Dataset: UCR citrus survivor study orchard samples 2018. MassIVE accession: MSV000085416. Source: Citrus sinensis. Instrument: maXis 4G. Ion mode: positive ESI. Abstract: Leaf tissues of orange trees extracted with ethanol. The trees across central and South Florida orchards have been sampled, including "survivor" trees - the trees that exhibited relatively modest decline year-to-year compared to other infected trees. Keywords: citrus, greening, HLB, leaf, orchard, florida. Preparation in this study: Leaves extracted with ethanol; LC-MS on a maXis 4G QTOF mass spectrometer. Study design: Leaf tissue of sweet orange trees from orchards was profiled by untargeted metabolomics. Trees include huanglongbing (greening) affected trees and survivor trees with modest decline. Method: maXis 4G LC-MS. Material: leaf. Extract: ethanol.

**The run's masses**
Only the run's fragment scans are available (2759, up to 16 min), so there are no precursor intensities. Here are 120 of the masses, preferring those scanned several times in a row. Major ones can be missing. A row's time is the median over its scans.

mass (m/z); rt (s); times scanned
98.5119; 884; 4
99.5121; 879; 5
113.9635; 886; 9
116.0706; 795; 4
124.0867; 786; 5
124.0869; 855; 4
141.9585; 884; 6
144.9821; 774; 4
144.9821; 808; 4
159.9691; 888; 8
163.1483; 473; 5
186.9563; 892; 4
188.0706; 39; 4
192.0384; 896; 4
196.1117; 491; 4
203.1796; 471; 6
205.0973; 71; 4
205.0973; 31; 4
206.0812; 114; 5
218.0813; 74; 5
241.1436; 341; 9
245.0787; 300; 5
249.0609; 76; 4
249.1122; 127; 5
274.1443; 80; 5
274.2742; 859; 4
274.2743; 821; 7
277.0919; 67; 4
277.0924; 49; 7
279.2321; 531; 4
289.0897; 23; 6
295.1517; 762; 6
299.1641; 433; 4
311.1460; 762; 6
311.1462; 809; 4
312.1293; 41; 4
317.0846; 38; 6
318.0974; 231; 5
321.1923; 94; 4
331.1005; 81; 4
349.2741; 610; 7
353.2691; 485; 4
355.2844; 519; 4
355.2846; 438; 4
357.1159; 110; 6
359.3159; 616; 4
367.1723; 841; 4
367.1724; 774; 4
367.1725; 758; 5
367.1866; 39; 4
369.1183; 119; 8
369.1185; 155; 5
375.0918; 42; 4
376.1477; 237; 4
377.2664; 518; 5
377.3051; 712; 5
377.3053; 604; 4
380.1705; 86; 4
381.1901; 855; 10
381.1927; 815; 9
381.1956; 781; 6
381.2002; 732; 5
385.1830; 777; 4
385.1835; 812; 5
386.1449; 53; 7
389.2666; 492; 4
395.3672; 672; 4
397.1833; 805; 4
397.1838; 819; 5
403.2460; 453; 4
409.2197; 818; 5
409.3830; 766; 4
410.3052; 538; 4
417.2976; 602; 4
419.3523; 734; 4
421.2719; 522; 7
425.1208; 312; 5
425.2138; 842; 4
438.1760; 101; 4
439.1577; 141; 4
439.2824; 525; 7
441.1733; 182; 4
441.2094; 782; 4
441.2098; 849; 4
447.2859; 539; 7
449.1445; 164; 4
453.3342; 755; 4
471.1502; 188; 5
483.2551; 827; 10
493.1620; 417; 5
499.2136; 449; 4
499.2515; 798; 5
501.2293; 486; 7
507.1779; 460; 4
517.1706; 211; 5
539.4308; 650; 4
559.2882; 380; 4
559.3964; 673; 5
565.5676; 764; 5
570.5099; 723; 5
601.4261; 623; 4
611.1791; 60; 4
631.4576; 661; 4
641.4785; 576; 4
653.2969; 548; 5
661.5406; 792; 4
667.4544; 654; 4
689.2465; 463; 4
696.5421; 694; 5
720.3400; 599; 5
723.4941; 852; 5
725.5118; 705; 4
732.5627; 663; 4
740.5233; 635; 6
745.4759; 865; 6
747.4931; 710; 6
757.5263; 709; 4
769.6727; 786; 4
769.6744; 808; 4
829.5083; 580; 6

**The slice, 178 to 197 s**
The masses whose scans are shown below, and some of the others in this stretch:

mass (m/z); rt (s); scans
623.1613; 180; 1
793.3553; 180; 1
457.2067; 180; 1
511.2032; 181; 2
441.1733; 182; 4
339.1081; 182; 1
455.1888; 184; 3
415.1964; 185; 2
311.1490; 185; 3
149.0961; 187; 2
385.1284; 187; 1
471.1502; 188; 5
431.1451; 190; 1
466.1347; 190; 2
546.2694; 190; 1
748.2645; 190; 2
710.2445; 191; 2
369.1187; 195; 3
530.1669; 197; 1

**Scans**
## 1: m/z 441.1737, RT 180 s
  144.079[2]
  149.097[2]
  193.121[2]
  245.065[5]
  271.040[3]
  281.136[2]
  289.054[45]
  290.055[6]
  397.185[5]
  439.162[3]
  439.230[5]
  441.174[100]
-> Tentative composition C19H30NaO10+. A better scan would help confirm this. Estimated probability 0.87.
Peak assignments:
  m/z 441.174 precursor
  m/z 289.054 C9H14NaO9+
  m/z 281.136 C13H22NaO5+
  m/z 245.065 C10H13O7+
  m/z 193.121 C12H17O2+

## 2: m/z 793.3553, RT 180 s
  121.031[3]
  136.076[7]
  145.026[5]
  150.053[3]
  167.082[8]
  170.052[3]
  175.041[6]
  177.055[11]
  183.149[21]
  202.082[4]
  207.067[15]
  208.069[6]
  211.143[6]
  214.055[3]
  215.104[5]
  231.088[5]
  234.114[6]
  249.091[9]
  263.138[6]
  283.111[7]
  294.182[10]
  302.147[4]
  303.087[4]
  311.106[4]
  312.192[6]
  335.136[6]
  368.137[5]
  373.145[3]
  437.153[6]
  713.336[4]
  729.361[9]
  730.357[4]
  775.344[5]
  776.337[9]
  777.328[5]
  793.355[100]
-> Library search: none. Formula: undetermined. Losses from the precursor: H2O to 775.344. Small ions: 167.082 C8H11N2O2+.

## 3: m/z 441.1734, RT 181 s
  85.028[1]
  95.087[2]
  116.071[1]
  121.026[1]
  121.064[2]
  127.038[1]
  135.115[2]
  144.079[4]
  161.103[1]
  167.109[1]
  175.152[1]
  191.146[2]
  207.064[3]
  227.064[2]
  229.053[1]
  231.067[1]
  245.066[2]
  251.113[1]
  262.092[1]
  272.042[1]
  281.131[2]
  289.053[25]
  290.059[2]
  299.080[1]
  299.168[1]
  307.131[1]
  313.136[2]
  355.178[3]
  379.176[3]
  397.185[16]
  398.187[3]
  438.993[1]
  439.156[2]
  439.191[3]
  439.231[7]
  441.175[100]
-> Tentative composition C19H30NaO10+.

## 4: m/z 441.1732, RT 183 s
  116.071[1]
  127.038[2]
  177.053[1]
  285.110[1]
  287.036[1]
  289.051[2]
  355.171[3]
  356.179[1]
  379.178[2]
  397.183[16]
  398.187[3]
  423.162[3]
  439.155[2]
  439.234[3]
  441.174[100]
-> C19H30NaO10+; most likely C19H30O10 as [M+Na]+. No structure assigned. Estimated probability 0.95.
Peak assignments:
  m/z 441.174 precursor
  m/z 423.162 C19H28NaO9+
  m/z 397.183 C18H30NaO8+
  m/z 287.036 C9H12NaO9+

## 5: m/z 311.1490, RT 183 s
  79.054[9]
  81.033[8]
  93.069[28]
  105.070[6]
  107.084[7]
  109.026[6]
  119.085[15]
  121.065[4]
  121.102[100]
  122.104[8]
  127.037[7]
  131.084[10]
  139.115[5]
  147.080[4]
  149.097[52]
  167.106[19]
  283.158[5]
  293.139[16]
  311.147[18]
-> The ion is C16H23O6+. Estimated probability 1.00.
Peak assignments:
  m/z 311.147 precursor
  m/z 293.139 C16H21O5+
  m/z 167.106 C10H15O2+
  m/z 149.097 C10H13O+
  m/z 147.080 C10H11O+
  m/z 121.102 C9H13+
  m/z 121.065 C8H9O+
  m/z 119.085 C9H11+
  m/z 105.070 C8H9+
  m/z 93.069 C7H9+
  m/z 81.033 C5H5O+
  m/z 79.054 C6H7+

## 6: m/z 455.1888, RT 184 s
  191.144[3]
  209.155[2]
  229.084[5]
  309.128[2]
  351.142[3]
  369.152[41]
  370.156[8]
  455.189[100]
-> C20H32NaO10+; most likely C20H32O10 as [M+Na]+. No structure assigned. A better scan would help confirm this. Estimated probability 0.71.
Peak assignments:
  m/z 455.189 precursor
  m/z 369.152 C16H26NaO8+
  m/z 351.142 C16H24NaO7+

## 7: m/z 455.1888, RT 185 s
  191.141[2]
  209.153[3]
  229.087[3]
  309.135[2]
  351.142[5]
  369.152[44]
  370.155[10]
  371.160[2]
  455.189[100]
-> C20H32NaO10+; most likely C20H32O10 as [M+Na]+. No structure assigned. Estimated probability 0.84.
Peak assignments:
  m/z 455.189 precursor
  m/z 369.152 C16H26NaO8+
  m/z 351.142 C16H24NaO7+
  m/z 229.087 C14H13O3+
  m/z 209.153 C13H21O2+
  m/z 191.141 C11H20NaO+

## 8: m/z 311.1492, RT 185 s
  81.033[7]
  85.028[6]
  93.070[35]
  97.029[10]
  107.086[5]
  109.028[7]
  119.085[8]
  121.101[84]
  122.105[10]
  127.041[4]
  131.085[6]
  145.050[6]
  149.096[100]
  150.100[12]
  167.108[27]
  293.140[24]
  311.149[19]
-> The ion is C16H23O6+. Estimated probability 1.00.
Peak assignments:
  m/z 311.149 precursor
  m/z 149.096 C10H13O+
  m/z 145.050 C6H9O4+
  m/z 131.085 C10H11+
  m/z 121.101 C9H13+
  m/z 119.085 C9H11+
  m/z 109.028 C6H5O2+
  m/z 107.086 C8H11+
  m/z 97.029 C5H5O2+
  m/z 93.070 C7H9+
  m/z 85.028 C4H5O2+
  m/z 81.033 C5H5O+

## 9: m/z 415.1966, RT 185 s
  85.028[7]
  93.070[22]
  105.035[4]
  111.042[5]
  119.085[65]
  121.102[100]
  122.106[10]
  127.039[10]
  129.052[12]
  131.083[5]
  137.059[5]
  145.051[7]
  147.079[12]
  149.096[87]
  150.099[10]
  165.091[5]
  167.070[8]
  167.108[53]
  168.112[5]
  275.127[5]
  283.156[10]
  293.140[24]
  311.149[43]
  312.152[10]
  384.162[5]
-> The ion is C20H31O9+. Estimated probability 0.99.
Peak assignments:
  m/z 311.149 C16H23O6+
  m/z 167.108 C10H15O2+
  m/z 167.070 C9H11O3+
  m/z 165.091 C10H13O2+
  m/z 149.096 C10H13O+
  m/z 147.079 C10H11O+
  m/z 137.059 C8H9O2+
  m/z 127.039 C6H7O3+
  m/z 121.102 C9H13+
  m/z 119.085 C9H11+
  m/z 93.070 C7H9+
  m/z 85.028 C4H5O2+

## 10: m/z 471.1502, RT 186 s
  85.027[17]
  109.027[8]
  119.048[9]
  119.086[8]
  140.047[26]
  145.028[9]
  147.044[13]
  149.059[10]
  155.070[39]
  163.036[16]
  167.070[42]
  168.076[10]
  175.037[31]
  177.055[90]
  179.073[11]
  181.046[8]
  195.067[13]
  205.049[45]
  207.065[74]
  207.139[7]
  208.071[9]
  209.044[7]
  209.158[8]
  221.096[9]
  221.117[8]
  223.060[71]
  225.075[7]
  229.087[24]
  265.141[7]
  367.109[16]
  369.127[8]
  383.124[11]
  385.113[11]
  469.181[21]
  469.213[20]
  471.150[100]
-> C21H27O12+; most likely C21H26O12 as [M+H]+. No structure assigned. Estimated probability 0.75.
Ranked candidates for C21H26O12 [M+H]+:
  0.13 COc1cc(C=CC(=O)OCC2OC(OC3COC(=O)C3)C(O)C(O)C2O)cc(OC)c1O (in silico)
  0.87 not listed
Peak assignments:
  m/z 471.150 precursor
  m/z 385.113 C17H21O10+
  m/z 229.087 C14H13O3+
  m/z 225.075 C11H13O5+
  m/z 223.060 C11H11O5+
  m/z 221.117 C13H17O3+
  m/z 221.096 C16H13O+
  m/z 209.044 C10H9O5+
  m/z 207.065 C11H11O4+
  m/z 205.049 C11H9O4+
  m/z 177.055 C10H9O3+
  m/z 167.070 C9H11O3+
  m/z 155.070 C8H11O3+
  m/z 149.059 C9H9O2+
  m/z 147.044 C9H7O2+
  m/z 145.028 C9H5O2+
  m/z 140.047 C7H8O3+•
  m/z 119.086 C9H11+
  m/z 119.048 C8H7O+
  m/z 109.027 C6H5O2+

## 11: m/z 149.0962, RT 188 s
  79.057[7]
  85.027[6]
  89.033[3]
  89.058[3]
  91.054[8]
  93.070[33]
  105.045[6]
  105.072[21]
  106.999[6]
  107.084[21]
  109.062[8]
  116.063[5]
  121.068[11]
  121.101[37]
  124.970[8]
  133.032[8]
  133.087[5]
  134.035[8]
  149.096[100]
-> C10H13O+; most likely C10H12O as [M+H]+. No structure assigned.

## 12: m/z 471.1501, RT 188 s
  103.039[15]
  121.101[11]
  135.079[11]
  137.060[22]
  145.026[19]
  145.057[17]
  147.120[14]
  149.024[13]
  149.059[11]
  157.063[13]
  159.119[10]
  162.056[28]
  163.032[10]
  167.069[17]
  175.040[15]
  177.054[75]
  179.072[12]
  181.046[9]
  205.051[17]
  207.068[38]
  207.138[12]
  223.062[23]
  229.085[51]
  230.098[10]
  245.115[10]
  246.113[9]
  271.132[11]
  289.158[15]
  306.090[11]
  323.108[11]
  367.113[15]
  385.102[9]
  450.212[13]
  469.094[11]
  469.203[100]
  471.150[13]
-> Tentative composition C21H27O12+. A better scan would help confirm this.

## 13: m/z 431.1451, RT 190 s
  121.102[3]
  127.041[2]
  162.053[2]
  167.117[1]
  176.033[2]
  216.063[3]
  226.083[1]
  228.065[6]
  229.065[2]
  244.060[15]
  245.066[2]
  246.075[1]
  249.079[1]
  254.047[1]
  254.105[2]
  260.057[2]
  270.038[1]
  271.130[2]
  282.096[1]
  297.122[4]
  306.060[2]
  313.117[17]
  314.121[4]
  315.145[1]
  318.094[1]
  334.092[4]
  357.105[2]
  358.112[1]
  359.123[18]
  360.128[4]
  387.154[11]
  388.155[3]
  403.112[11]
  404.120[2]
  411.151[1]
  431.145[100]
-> Tentative composition C21H23N2O8+. Estimated probability 0.51.
Peak assignments:
  m/z 431.145 precursor
  m/z 404.120 C19H20N2O8+•
  m/z 403.112 C19H19N2O8+
  m/z 387.154 C20H23N2O6+
  m/z 359.123 C18H19N2O6+
  m/z 334.092 C16H16NO7+
  m/z 313.117 C17H17N2O4+
  m/z 306.060 C14H12NO7+
  m/z 282.096 C13H16NO6+
  m/z 254.105 C15H14N2O2+•
  m/z 246.075 C13H12NO4+
  m/z 244.060 C13H10NO4+
  m/z 229.065 C17H9O+
  m/z 228.065 C13H10NO3+
  m/z 216.063 C9H12O6+•
  m/z 167.117 C9H15N2O+
  m/z 127.041 C9H5N+•
  m/z 121.102 C9H13+

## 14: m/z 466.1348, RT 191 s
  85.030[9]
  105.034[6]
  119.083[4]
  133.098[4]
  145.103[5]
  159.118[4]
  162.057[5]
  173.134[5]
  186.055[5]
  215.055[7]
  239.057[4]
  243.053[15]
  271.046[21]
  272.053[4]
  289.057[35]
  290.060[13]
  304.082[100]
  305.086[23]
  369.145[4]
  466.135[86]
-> C21H24NO11+; most likely C21H23NO11 as [M+H]+. No structure assigned. Estimated probability 0.94.
Peak assignments:
  m/z 466.135 precursor
  m/z 304.082 C15H14NO6+
  m/z 289.057 C14H11NO6+•
  m/z 243.053 C13H9NO4+•
  m/z 215.055 C9H11O6+
  m/z 186.055 C11H8NO2+
  m/z 159.118 C12H15+
  m/z 105.034 C7H5O+

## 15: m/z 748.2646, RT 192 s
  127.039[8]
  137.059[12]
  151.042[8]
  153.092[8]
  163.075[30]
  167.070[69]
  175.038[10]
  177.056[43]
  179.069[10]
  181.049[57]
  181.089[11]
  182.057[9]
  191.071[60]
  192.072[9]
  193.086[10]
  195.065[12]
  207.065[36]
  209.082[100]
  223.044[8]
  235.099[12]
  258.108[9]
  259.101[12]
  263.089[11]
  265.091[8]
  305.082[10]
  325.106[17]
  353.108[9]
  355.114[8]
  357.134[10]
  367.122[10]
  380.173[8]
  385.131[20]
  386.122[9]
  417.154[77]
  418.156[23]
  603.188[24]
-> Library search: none. Formula: undetermined. Small ions: 127.039 C6H7O3+.

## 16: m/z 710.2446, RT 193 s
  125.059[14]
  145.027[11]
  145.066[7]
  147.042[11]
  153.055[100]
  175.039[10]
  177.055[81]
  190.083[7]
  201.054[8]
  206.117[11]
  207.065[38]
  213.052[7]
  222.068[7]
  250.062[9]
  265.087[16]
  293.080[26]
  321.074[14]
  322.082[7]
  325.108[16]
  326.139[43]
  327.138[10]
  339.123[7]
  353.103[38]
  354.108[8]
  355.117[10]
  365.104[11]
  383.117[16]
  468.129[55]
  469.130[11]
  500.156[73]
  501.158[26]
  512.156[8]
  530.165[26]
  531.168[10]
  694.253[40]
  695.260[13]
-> Formula C34H41BrFN7O4 ([M+H]+), rings plus double bonds: 17. No structure assigned.
Peak assignments:
  m/z 383.117 C27H15N2O+
  m/z 355.117 C17H25BrFN2+
  m/z 325.108 C20H13N4O+
  m/z 322.082 C17H12N3O4+
  m/z 250.062 C11H9FN3O3+
  m/z 207.065 C11H11O4+
  m/z 206.117 C12H16NO2+
  m/z 201.054 C12H9O3+
  m/z 153.055 C8H9O3+
  m/z 145.066 C7H10FO2+
  m/z 125.059 C7H9O2+

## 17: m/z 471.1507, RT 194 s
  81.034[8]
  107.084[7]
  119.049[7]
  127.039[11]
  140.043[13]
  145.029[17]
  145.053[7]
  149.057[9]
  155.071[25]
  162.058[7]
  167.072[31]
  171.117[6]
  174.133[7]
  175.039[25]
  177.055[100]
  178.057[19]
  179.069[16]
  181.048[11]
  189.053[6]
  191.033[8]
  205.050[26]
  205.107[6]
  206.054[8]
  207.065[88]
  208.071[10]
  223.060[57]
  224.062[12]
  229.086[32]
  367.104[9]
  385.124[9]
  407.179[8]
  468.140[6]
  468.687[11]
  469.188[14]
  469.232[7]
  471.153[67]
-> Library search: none. Formula: undetermined. Small ions: 171.117 C13H15+, 127.039 C6H7O3+, 119.049 C8H7O+, 81.034 C5H5O+.

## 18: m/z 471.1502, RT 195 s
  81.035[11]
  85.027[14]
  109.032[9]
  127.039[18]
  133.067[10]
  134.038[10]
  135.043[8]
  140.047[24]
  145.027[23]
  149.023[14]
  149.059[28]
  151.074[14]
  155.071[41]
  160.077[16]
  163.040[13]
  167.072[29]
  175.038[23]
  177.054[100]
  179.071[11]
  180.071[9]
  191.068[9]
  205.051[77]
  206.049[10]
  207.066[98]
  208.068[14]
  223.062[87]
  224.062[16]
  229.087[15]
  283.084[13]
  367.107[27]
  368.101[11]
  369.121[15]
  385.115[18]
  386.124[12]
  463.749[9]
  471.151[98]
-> Tentative composition C21H27O12+. A better scan would help confirm this.

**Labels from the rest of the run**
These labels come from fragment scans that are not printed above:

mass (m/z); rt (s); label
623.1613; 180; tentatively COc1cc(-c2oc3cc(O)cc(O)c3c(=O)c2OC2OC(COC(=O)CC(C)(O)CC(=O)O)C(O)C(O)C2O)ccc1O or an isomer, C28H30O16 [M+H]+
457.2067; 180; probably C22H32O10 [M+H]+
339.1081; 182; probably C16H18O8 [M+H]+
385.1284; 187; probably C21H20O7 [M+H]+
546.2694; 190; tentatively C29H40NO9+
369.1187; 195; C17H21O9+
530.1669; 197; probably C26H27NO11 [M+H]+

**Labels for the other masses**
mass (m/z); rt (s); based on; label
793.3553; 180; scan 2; not assigned
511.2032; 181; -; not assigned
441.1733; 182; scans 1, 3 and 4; probably C19H30O10 [M+Na]+
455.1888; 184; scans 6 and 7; probably C20H32O10 [M+Na]+
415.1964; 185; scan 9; C20H31O9+
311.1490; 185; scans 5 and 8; C16H23O6+
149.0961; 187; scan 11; probably C10H12O [M+H]+
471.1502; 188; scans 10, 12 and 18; probably C21H26O12 [M+H]+
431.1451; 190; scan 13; tentatively C21H23N2O8+
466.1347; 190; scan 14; probably C21H23NO11 [M+H]+
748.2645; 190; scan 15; not assigned
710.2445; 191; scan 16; probably C34H41BrFN7O4 [M+H]+